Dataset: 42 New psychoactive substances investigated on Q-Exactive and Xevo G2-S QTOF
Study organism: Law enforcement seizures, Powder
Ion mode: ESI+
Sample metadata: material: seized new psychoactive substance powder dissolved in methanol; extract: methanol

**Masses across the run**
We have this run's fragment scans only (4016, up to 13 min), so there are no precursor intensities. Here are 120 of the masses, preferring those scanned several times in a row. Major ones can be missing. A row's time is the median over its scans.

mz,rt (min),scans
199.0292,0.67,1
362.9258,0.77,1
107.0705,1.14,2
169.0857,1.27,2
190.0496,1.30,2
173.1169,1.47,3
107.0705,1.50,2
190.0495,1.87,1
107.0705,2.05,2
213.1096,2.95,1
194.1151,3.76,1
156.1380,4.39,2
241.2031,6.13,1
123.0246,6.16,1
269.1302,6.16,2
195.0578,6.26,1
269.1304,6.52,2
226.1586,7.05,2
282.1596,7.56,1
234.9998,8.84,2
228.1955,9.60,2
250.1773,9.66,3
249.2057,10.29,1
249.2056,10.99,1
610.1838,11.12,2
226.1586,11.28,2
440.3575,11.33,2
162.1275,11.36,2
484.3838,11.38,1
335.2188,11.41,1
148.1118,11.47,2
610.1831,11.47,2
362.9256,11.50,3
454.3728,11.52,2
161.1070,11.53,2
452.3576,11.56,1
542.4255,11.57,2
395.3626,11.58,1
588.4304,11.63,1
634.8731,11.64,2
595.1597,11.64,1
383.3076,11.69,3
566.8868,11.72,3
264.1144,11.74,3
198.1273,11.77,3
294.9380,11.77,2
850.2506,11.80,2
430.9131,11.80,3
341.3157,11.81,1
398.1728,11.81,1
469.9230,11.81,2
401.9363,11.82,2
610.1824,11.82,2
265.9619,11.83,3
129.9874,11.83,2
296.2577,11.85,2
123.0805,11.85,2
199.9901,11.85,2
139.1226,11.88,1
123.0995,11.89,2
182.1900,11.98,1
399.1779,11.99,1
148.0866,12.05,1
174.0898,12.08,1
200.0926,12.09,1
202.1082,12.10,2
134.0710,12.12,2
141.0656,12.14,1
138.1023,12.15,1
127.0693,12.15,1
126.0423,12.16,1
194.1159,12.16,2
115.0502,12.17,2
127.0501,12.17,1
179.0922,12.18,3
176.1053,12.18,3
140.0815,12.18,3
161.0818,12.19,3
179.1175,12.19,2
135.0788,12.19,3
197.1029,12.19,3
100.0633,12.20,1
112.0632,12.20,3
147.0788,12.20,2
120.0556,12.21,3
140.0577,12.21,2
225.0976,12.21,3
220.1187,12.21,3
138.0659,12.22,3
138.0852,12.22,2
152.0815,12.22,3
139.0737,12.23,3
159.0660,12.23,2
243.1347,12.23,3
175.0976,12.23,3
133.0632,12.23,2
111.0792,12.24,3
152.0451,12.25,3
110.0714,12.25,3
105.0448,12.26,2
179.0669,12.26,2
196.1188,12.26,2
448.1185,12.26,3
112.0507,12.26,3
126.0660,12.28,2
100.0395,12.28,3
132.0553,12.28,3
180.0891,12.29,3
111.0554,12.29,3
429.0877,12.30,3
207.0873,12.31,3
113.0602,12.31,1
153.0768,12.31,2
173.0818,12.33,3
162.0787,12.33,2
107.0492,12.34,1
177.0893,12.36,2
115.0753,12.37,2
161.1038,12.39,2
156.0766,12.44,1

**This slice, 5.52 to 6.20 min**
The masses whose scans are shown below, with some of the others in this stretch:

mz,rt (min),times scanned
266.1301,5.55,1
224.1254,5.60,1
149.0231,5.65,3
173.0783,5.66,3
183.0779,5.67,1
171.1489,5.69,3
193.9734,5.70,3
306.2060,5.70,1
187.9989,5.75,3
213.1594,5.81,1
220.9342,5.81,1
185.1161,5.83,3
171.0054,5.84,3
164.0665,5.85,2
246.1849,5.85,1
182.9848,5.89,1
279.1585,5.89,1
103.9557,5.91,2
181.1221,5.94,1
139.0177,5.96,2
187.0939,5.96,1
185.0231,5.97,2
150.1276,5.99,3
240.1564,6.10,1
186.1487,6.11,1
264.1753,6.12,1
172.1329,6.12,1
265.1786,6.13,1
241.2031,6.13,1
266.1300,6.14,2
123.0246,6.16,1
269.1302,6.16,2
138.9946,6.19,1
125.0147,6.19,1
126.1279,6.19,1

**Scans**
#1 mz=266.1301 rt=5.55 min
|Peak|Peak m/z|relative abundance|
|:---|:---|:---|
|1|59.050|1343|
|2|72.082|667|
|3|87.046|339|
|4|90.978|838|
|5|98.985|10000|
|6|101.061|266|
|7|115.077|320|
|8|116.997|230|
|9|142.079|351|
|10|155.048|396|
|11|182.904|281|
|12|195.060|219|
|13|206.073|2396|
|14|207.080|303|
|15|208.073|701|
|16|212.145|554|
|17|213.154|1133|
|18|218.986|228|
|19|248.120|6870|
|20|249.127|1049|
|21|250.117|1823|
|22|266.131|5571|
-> Losses from the precursor: H2O to 248.120. Fragments with one fitting formula: 72.082 C4H10N+, 59.050 C3H7O+.

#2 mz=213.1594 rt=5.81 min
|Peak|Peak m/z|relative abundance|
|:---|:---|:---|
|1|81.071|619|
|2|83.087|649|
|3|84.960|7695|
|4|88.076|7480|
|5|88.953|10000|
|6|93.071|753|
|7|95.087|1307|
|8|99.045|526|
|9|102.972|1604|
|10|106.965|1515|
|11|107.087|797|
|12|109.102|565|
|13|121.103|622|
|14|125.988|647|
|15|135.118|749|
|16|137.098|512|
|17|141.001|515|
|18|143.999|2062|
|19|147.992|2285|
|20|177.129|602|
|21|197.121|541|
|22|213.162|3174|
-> Best ion formula, uncertain: C11H21N2O2+. The call may need more than this one scan. Some main peaks are unassigned, so the spectrum may be mixed.

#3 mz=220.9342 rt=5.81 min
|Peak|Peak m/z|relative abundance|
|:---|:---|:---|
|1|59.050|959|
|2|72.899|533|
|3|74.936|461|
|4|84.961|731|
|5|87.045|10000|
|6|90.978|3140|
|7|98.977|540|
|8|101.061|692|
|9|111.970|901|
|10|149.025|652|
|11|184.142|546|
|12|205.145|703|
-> Unassigned.

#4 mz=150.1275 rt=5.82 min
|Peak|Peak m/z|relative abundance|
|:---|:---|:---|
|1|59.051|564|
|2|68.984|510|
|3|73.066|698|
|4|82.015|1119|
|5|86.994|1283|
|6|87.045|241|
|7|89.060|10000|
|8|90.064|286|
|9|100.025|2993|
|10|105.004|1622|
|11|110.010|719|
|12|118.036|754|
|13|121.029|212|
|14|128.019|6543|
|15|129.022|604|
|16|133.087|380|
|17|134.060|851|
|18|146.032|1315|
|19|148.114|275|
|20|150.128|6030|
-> Best ion formula, uncertain: C10H16N+. The call may need more than this one scan. Some main peaks are unassigned, so the spectrum may be mixed.

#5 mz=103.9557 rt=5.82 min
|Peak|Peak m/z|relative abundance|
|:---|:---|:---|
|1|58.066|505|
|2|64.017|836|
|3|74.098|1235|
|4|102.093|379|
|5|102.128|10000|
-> Unassigned.

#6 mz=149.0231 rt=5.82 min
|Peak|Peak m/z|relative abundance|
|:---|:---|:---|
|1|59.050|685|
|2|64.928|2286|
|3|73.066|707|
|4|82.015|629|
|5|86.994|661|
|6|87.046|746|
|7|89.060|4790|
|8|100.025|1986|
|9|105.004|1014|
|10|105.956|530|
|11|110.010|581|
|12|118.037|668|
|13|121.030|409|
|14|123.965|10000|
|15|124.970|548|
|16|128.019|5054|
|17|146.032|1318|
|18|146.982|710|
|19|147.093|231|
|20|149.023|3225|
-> Best ion formula, uncertain: C8H5O3+. May be an in-source fragment. Some main peaks are unassigned, so the spectrum may be mixed.

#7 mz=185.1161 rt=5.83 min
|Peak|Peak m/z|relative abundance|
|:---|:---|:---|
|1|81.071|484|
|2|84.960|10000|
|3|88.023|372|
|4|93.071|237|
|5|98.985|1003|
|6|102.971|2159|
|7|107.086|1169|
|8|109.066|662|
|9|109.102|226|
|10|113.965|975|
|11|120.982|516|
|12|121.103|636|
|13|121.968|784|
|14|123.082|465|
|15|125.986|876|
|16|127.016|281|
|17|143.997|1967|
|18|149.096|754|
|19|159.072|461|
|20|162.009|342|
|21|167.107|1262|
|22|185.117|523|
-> Losses from the precursor: H2O to 167.107. Fragments with one fitting formula: 109.066 C7H9O+, 107.086 C8H11+.

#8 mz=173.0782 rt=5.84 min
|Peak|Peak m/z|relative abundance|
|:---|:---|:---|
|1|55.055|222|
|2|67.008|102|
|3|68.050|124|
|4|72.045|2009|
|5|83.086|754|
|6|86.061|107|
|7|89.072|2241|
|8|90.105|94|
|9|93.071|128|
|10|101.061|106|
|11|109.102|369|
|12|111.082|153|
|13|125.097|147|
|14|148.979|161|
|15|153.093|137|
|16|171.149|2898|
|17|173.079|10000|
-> The ion is C6H14NaO4+. This ion alone may not settle the call.

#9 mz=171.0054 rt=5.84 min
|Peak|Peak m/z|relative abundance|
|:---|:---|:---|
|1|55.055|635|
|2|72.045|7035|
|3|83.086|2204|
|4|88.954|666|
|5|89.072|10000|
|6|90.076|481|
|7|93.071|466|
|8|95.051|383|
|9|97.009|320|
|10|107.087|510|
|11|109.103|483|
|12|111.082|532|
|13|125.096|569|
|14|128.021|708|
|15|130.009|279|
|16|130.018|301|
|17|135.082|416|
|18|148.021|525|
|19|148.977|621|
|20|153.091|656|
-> No confident match or formula.

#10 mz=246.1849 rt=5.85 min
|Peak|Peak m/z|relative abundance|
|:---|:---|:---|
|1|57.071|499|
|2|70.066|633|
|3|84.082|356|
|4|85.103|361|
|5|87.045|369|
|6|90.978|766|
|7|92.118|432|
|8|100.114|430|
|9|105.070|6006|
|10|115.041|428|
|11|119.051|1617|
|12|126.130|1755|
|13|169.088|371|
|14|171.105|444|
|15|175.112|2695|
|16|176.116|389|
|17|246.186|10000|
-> Likely Pyrovalerone, CCCC(C(=O)c1ccc(C)cc1)N1CCCC1 (C16H23NO, [M+H]+). Estimated probability 0.88.
Peak assignments: 57.071 = C4H9+ (C12H15NO lost) | 70.066 = C4H8N+ pyrrolinium (proline/pyrrolidine immonium) | 84.082 = C5H10N+ (C11H14O lost) | 85.103 = C6H13+ (C10H11NO lost) | 100.114 = C6H14N+ (C10H10O lost) | 105.070 = C8H9+ (C8H15NO lost) | 119.051 = C8H7O+ (*C(=O)c1ccc(C)cc1) | 126.130 = C8H16N+ (*C(CCC)N1CCCC1) | 175.112 = C12H15O+ (*C(CCC)C(=O)c1ccc(C)cc1) | 246.186 = precursor
Structure candidates for C16H23NO [M+H]+, most likely first: Pyrovalerone, CCCC(C(=O)c1ccc(C)cc1)N1CCCC1 0.88 | something else 0.12

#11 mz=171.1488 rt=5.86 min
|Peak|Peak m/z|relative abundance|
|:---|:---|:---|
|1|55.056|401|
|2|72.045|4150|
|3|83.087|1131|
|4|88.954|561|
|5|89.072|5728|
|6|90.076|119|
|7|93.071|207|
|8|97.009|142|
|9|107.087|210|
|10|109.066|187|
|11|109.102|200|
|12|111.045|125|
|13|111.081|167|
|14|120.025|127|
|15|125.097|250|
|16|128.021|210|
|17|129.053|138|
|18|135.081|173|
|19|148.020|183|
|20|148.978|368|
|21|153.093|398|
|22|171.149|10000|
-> Tentatively 3-Cyclohexyl-1,1-dimethylurea, CN(C)C(=O)NC1CCCCC1 (C9H18N2O, [M+H]+). Estimated probability 0.64.
Peak assignments: 55.056 = C4H7+ (C5H12N2O lost) | 72.045 = C3H6NO+ (C6H13N lost) | 83.087 = C6H11+ (C3H8N2O lost) | 89.072 = C3H9N2O+ (C6H10 lost) | 125.097 = C8H13O+ (CH6N2 lost) | 171.149 = precursor
Structure candidates for C9H18N2O [M+H]+, most likely first: 3-Cyclohexyl-1,1-dimethylurea, CN(C)C(=O)NC1CCCCC1 0.64 | something else 0.36

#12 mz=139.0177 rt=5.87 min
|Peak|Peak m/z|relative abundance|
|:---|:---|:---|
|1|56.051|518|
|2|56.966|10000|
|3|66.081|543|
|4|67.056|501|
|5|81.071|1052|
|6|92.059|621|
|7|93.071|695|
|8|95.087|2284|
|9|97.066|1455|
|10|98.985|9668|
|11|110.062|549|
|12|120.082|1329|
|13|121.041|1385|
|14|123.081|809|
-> Probably not a sample metabolite as such: calcium adduct ion, CaC4H7N2O+. This scan alone may not settle the call. Estimated probability 0.90.

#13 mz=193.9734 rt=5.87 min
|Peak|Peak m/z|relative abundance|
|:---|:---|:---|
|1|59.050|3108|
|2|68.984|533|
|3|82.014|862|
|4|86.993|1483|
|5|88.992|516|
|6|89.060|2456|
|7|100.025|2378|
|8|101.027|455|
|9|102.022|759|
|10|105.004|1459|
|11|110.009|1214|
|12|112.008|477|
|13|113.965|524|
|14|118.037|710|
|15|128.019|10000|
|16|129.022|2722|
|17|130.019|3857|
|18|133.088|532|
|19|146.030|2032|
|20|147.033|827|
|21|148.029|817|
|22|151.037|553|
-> Unassigned.

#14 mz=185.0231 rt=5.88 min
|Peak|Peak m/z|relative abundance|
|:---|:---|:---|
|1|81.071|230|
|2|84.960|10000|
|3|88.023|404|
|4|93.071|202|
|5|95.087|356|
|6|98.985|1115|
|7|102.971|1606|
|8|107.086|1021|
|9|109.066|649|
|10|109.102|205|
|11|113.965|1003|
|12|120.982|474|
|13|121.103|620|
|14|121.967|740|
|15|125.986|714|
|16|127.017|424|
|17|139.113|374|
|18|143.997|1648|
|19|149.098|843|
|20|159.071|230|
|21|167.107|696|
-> Probably not a sample metabolite as such: calcium adduct ion, CaC6H8N3Na+. Estimated probability 0.73.

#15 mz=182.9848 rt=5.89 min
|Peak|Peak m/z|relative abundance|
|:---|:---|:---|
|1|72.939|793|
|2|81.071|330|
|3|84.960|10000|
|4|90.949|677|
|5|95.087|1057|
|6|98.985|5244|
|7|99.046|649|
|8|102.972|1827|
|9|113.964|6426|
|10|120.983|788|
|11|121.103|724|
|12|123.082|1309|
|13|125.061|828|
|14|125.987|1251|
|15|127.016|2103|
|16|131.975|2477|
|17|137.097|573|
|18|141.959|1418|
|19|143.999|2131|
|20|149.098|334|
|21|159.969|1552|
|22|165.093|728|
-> Unknown.

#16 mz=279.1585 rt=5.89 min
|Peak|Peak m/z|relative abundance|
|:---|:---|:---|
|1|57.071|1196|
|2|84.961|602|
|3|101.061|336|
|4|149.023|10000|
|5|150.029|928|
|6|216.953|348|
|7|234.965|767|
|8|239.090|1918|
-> Candidate ion formulas, none certain: C16H23O4+ 0.59. If right, neutral C16H22O4, [M+H]+. Under C16H23O4+: fragment formulas: 149.023 C8H5O3+, 57.071 C4H9+.

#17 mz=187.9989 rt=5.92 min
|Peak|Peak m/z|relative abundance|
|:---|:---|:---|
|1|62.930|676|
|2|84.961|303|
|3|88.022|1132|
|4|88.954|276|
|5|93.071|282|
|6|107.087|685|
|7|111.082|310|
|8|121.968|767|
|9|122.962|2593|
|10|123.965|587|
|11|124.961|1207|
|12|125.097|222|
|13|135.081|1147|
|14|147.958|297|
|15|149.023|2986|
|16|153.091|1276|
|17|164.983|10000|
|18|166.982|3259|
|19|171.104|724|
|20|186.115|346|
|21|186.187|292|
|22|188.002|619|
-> Likely inorganic or metal-containing ion. Estimated probability 0.80.

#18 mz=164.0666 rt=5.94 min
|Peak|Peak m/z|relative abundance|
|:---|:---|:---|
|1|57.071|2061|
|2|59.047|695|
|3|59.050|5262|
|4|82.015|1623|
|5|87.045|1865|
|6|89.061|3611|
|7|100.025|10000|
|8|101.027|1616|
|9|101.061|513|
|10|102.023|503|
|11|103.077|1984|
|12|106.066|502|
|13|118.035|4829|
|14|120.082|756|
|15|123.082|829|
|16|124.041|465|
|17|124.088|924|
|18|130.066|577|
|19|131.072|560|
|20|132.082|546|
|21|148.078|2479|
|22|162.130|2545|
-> Probably not a sample metabolite as such: magnesium adduct ion, MgC6H10N3O+. This scan alone may not settle the call. Estimated probability 0.88.

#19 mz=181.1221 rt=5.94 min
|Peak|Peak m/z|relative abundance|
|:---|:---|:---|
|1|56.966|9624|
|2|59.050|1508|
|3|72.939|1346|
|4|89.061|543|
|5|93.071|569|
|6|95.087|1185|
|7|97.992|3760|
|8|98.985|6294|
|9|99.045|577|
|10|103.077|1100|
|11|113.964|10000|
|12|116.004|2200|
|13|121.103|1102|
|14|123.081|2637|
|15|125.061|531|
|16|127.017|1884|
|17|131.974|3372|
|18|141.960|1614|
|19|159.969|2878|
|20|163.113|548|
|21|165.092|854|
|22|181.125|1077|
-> Ion C11H17O2+, likely [M+H]+ of C11H16O2; structure open. Some main peaks are unassigned, so the spectrum may be mixed.

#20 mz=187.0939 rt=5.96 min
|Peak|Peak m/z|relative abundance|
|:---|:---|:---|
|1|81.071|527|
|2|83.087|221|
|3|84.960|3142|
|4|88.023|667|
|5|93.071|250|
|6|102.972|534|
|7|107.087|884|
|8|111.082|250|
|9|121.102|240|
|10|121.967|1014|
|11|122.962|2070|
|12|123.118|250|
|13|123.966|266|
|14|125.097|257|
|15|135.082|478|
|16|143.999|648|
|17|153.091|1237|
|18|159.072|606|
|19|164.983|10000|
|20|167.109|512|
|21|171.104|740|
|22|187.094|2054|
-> Unassigned.

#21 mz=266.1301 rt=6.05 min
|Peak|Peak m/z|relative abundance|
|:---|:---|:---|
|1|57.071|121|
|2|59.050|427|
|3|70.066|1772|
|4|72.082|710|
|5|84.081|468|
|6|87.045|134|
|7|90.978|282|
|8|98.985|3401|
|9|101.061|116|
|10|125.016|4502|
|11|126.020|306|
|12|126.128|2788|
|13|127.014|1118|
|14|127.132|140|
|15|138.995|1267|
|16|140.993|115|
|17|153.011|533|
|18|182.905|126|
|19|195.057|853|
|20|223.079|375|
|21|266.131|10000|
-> Tentatively 1-(4-chlorophenyl)-2-pyrrolidin-1-ylpentan-1-one, CCCC(C(=O)c1ccc(Cl)cc1)N1CCCC1 (C15H20ClNO, [M+H]+). Estimated probability 0.57.
Peak assignments: 59.050 = C3H7O+ | 70.066 = C4H8N+ (C11H13ClO lost) | 72.082 = C4H10N+ (C11H11ClO lost) | 84.081 = C5H10N+ (C10H11ClO lost) | 125.016 = C7H6Cl+ (C8H15NO lost) | 126.128 = C8H16N+ (C7H5ClO lost) | 138.995 = C7H4ClO+ (C8H17N lost) | 153.011 = C8H6ClO+ (C7H15N lost) | 195.057 = C11H12ClO+ (C4H9N lost) | 266.131 = precursor
Structure candidates for C15H20ClNO [M+H]+, most likely first: 1-(4-chlorophenyl)-2-pyrrolidin-1-ylpentan-1-one, CCCC(C(=O)c1ccc(Cl)cc1)N1CCCC1 0.57 | something else 0.43

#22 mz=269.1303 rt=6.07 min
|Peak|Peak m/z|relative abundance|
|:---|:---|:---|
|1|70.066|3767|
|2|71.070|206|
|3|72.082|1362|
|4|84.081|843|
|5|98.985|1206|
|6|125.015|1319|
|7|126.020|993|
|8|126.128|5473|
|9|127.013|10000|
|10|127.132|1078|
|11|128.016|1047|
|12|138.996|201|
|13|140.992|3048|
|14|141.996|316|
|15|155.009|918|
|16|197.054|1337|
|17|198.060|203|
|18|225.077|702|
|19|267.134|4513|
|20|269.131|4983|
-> Fragments with one fitting formula: 126.128 C8H16N+, 84.081 C5H10N+, 72.082 C4H10N+, 70.066 C4H8N+. Commonly read as 70.066 (proline immonium), though other structures fit.

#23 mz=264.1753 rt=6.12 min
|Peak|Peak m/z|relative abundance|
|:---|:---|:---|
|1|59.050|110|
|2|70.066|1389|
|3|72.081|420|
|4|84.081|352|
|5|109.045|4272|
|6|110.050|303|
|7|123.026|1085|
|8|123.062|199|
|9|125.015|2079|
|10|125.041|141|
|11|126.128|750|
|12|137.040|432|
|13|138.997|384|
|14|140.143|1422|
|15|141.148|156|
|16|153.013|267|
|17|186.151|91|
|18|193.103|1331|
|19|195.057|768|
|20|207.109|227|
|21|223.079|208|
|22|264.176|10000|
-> Ion C16H23FNO+, likely [M+H]+ of C16H22FNO; structure open. Estimated probability 0.96. Likely class: Organooxygen compounds.
Peak assignments: 70.066 = C4H8N+ (C12H15FO lost) | 72.081 = C4H10N+ (C12H13FO lost) | 84.081 = C5H10N+ (C11H13FO lost) | 109.045 = C7H6F+ (C9H17NO lost) | 123.026 = C7H4FO+ (C9H19N lost) | 123.062 = C8H8F+ (C8H15NO lost) | 126.128 = C8H16N+ (C8H7FO lost) | 140.143 = C9H18N+ (C7H5FO lost) | 193.103 = C12H14FO+ (C4H9N lost) | 264.176 = precursor
Structure candidates for C16H22FNO [M+H]+, most likely first: 1-(4-fluorophenyl)-2-pyrrolidin-1-ylhexan-1-one, CCCCC(C(=O)c1ccc(F)cc1)N1CCCC1 0.45 | something else 0.55

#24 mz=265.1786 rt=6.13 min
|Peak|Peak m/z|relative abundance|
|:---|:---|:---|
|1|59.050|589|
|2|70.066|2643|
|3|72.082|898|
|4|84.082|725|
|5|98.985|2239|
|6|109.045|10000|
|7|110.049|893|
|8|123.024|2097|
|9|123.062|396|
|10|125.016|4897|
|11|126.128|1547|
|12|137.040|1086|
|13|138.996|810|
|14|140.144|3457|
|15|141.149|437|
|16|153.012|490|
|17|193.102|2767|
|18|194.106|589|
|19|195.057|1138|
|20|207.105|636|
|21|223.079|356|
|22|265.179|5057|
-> Tentatively 1-(4-fluorophenyl)-2-pyrrolidin-1-ylhexan-1-one, CCCCC(C(=O)c1ccc(F)cc1)N1CCCC1 or a related isomer (C16H22FNO, [M+H]+). Estimated probability 0.51. Likely class: Organooxygen compounds. What was isolated is the M+1 isotope of that ion.

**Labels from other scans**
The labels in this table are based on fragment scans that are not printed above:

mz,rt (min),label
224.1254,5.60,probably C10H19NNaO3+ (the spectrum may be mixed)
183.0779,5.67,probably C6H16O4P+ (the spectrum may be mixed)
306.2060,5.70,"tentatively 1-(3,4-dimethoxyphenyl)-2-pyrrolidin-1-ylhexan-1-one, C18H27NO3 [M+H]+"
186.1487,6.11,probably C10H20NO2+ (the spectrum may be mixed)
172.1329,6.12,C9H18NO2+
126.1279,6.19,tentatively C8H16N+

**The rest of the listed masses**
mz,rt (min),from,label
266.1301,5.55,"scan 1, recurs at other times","no label (perhaps background, or a peak's tail)"
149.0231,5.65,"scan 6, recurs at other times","tentatively C8H5O3+ (the spectrum may be mixed) (perhaps background, or a peak's tail)"
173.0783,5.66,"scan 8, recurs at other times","probably C6H14NaO4+ (perhaps background, or a peak's tail)"
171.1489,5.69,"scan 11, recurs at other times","tentatively 3-Cyclohexyl-1,1-dimethylurea, C9H18N2O [M+H]+ (perhaps background, or a peak's tail)"
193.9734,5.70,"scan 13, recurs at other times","no label (perhaps background, or a peak's tail)"
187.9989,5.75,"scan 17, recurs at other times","probably an inorganic or metal-containing ion (perhaps background, or a peak's tail)"
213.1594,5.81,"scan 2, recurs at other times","tentatively C11H21N2O2+ (the spectrum may be mixed) (perhaps background, or a peak's tail)"
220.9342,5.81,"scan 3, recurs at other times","no label (perhaps background, or a peak's tail)"
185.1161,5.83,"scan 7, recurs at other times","no label (perhaps background, or a peak's tail)"
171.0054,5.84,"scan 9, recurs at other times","no label (perhaps background, or a peak's tail)"
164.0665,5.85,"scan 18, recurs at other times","probably a magnesium adduct ion (perhaps background, or a peak's tail)"
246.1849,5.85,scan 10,"likely Pyrovalerone, C16H23NO [M+H]+"
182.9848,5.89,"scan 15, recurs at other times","no label (perhaps background, or a peak's tail)"
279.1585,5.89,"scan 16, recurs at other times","no label (perhaps background, or a peak's tail)"
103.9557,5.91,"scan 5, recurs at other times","no label (perhaps background, or a peak's tail)"
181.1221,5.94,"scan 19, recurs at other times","probably C11H16O2 [M+H]+ (the spectrum may be mixed) (perhaps background, or a peak's tail)"
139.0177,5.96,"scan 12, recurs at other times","probably a calcium adduct ion (perhaps background, or a peak's tail)"
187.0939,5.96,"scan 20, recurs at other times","no label (perhaps background, or a peak's tail)"
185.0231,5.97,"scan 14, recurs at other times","probably a calcium adduct ion (perhaps background, or a peak's tail)"
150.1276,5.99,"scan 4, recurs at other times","tentatively C10H16N+ (the spectrum may be mixed) (perhaps background, or a peak's tail)"
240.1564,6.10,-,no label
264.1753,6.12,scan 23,probably C16H22FNO [M+H]+
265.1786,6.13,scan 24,perhaps an isotope peak of C16H23FNO+
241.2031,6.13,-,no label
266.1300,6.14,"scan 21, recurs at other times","tentatively 1-(4-chlorophenyl)-2-pyrrolidin-1-ylpentan-1-one, C15H20ClNO [M+H]+ (perhaps background, or a peak's tail)"
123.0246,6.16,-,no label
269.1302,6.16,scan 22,no label
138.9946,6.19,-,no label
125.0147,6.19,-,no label